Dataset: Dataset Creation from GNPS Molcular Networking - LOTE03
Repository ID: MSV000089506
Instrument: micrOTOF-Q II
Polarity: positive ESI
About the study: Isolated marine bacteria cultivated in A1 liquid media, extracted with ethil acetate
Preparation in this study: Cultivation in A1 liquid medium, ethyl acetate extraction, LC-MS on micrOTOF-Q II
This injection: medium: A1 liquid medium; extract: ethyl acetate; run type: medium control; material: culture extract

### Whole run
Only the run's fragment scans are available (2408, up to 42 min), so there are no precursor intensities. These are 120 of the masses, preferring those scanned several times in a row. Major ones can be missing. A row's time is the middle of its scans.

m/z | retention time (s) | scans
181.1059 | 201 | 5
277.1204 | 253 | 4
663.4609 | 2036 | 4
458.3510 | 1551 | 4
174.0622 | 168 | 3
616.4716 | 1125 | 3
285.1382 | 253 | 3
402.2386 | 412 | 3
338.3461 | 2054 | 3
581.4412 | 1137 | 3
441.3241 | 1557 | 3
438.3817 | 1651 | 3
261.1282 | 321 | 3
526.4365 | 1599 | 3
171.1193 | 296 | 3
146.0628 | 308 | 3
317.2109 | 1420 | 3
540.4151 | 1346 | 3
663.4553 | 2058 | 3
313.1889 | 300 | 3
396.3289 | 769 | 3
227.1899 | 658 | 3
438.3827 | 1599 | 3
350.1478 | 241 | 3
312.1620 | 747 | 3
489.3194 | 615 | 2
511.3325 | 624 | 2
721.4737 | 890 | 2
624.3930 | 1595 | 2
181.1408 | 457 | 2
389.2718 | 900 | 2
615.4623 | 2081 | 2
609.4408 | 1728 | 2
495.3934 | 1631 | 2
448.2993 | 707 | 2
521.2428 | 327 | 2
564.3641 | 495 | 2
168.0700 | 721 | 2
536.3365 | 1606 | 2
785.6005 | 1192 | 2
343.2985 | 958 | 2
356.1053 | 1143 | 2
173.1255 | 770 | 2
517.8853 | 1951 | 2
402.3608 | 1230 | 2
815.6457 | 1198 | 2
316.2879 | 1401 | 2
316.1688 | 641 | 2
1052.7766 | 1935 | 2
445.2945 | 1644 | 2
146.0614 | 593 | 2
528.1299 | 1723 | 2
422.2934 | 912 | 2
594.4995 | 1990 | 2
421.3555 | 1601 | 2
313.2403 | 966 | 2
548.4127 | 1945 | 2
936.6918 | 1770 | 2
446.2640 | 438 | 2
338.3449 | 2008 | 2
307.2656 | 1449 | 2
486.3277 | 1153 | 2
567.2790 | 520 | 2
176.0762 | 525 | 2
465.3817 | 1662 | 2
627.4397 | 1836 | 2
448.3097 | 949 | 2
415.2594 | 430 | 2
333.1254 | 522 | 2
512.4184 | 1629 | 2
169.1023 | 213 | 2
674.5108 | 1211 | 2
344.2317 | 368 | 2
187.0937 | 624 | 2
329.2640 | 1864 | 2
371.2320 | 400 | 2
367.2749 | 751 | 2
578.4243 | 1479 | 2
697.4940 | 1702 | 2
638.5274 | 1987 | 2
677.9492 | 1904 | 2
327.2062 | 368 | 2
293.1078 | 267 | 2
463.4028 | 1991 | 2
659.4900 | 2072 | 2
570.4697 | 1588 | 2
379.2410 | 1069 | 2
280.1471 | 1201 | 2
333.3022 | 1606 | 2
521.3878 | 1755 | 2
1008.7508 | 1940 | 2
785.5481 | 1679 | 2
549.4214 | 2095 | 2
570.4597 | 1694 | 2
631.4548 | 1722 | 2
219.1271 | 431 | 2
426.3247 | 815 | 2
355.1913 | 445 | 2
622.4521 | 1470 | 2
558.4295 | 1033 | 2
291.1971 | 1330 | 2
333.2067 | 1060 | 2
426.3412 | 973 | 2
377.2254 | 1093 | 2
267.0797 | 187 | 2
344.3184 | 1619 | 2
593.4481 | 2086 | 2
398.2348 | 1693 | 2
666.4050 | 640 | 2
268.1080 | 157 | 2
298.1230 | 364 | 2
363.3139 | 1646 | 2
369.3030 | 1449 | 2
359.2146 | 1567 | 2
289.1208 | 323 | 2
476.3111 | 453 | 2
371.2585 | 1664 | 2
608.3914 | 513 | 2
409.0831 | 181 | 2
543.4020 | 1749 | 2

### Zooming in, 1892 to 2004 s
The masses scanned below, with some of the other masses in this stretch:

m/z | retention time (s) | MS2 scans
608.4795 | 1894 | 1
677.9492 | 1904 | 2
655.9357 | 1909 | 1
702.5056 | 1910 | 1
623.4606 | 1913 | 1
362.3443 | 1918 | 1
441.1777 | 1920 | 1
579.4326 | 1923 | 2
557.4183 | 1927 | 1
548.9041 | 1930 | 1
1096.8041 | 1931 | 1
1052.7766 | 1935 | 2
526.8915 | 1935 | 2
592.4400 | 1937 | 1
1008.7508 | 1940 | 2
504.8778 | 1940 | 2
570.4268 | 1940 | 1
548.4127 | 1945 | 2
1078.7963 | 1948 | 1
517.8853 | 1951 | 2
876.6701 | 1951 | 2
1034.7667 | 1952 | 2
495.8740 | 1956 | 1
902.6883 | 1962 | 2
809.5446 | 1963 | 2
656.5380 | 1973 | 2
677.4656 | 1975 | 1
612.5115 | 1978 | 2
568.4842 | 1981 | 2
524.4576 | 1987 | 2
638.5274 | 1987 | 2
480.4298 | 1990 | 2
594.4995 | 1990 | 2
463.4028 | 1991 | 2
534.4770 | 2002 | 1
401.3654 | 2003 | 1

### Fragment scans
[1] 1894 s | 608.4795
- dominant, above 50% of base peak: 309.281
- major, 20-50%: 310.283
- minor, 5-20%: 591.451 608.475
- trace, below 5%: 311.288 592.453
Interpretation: Ion C32H66NO9+, likely [M+NH4]+ of C32H62O9; structure open. (p = 0.96). Class: Fatty Acyls.
Ranked candidates for C32H62O9 [M+NH4]+: CCCCCCCCC=CCCCCCCCC(=O)OCCOCCOCCOCCOCCOCCOCCO (in silico) 17%; other 83%

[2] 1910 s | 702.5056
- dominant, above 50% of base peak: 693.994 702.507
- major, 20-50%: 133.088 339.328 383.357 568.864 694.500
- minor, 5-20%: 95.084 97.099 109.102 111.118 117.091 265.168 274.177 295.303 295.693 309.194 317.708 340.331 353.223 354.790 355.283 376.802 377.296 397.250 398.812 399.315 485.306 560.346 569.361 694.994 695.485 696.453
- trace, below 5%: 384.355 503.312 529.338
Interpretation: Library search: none. No confident formula. Small ions: 111.118 C8H15+, 109.102 C8H13+.

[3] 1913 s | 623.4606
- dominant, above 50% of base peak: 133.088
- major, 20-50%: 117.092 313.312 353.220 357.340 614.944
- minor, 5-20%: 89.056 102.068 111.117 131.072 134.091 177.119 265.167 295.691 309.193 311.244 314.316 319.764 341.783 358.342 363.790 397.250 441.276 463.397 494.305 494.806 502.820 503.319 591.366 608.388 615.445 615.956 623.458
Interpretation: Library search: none. No confident formula. Small ions: 117.092 C6H13O2+, 111.117 C8H15+.

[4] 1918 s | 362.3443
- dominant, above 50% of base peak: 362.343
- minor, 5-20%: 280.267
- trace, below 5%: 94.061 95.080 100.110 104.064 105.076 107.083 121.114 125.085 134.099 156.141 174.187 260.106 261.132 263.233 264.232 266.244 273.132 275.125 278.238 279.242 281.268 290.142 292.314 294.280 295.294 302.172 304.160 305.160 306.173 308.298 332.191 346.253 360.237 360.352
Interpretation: Assigned ions: 294.280 C19H36NO+, 264.232 C17H30NO+, 174.187 C10H24NO+. Ion C24H44NO+, likely [M+H]+ of C24H43NO; structure open.

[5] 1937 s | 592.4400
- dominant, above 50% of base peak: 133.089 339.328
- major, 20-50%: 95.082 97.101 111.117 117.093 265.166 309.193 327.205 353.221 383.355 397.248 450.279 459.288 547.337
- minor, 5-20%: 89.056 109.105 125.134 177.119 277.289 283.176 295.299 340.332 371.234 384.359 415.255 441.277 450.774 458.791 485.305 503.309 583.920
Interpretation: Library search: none. No confident formula. Small ions: 125.134 C9H17+, 111.117 C8H15+, 97.101 C7H13+.

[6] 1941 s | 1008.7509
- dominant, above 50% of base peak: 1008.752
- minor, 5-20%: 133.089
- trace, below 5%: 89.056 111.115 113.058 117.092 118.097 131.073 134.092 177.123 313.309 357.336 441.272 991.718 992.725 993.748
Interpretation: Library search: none. No confident formula. Mass differences fit NH3 to 991.718. Small ions: 117.092 C6H13O2+.

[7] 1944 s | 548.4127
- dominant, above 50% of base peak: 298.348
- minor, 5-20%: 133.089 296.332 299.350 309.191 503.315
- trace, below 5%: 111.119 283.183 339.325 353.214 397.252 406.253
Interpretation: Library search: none. Candidate ion formulas, none certain: C36H54NO3+ 0.18.

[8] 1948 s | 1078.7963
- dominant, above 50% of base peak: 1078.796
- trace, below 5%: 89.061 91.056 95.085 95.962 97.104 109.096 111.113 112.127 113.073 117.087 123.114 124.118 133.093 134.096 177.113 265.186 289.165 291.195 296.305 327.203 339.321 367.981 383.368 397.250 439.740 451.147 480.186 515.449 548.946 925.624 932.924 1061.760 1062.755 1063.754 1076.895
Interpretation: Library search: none. No confident formula. Mass differences fit NH3 to 1061.760. Small ions: 95.085 C7H11+, 89.061 C4H9O2+. Possible markers: 89.061 (polyethylene glycol unit).

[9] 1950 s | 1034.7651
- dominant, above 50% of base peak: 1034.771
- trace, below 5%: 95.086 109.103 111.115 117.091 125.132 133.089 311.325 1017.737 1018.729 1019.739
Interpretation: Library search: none. No confident formula. Small ions: 125.132 C9H17+, 95.086 C7H11+.

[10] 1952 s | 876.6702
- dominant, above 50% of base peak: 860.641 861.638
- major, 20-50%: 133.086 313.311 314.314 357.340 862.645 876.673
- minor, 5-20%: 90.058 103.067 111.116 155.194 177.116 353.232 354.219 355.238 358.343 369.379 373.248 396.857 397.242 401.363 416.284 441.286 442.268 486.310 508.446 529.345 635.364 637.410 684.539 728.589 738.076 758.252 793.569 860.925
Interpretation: Tentative composition C44H94NO15+. The call may need more than this one scan.

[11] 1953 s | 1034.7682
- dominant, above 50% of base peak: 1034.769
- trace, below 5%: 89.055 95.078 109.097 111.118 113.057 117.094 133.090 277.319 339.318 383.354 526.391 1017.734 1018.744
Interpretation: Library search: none. No confident formula. Mass differences fit NH3 to 1017.734. Small ions: 111.118 C8H15+.

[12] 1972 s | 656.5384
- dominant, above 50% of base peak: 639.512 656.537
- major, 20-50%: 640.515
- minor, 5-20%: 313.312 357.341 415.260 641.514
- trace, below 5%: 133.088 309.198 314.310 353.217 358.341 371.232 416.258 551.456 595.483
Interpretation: Tentative composition C34H74NO10+.

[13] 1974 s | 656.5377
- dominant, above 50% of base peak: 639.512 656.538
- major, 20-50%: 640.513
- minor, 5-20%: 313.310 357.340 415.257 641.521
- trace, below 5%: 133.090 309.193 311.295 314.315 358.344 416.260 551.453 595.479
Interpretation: Fragment formulas: 639.512 C38H68N2NaO4+, 415.257 C22H36N2NaO4+, 313.310 C20H41O2+. Level 4: C38H71N3O4 | [M+Na]+.

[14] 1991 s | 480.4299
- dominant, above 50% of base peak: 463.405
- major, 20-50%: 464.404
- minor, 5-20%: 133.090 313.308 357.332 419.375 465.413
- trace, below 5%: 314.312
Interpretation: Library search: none. Candidate ion formulas, none certain: C30H55N3Na+ 0.67. Top candidate: [M+Na]+ of C30H55N3.

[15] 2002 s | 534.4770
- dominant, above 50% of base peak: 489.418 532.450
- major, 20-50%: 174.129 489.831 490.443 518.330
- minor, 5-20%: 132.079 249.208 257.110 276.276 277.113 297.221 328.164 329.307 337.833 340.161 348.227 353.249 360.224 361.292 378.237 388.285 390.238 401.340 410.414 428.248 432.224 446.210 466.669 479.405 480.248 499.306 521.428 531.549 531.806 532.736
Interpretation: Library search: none. No confident formula. Mass differences fit C2H7N to 489.418. Small ions: 174.129 C12H16N+.

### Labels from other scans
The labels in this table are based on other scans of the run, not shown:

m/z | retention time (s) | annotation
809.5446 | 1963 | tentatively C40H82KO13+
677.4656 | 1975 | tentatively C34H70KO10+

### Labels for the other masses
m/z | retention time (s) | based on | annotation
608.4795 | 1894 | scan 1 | probably C32H62O9 [M+NH4]+
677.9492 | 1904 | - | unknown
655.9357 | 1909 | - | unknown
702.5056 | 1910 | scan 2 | unknown
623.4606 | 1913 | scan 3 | unknown
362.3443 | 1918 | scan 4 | probably C24H43NO [M+H]+
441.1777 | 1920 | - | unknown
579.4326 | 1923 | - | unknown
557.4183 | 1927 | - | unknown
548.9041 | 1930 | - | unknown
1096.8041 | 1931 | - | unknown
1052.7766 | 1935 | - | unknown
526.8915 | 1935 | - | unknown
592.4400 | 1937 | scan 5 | unknown
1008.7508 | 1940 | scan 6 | unknown
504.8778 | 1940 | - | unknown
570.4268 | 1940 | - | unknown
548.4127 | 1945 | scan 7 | unknown
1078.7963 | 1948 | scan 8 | unknown
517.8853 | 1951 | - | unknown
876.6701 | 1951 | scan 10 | tentatively C44H94NO15+
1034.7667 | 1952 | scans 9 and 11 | unknown
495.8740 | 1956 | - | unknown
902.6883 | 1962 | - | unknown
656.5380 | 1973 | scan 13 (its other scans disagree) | probably C38H71N3O4 [M+Na]+
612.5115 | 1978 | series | likely a PEG-type polymer or detergent, one of a series 44.026 Da apart in neutral mass
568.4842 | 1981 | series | likely a PEG-type polymer or detergent, one of a series 44.026 Da apart in neutral mass
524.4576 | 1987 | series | likely a PEG-type polymer or detergent, one of a series 44.026 Da apart in neutral mass
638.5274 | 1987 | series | likely a PEG-type polymer or detergent, one of a series 44.026 Da apart in neutral mass
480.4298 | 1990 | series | likely a PEG-type polymer or detergent, one of a series 44.026 Da apart in neutral mass
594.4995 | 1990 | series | likely a PEG-type polymer or detergent, one of a series 44.026 Da apart in neutral mass
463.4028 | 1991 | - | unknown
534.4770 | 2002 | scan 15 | unknown
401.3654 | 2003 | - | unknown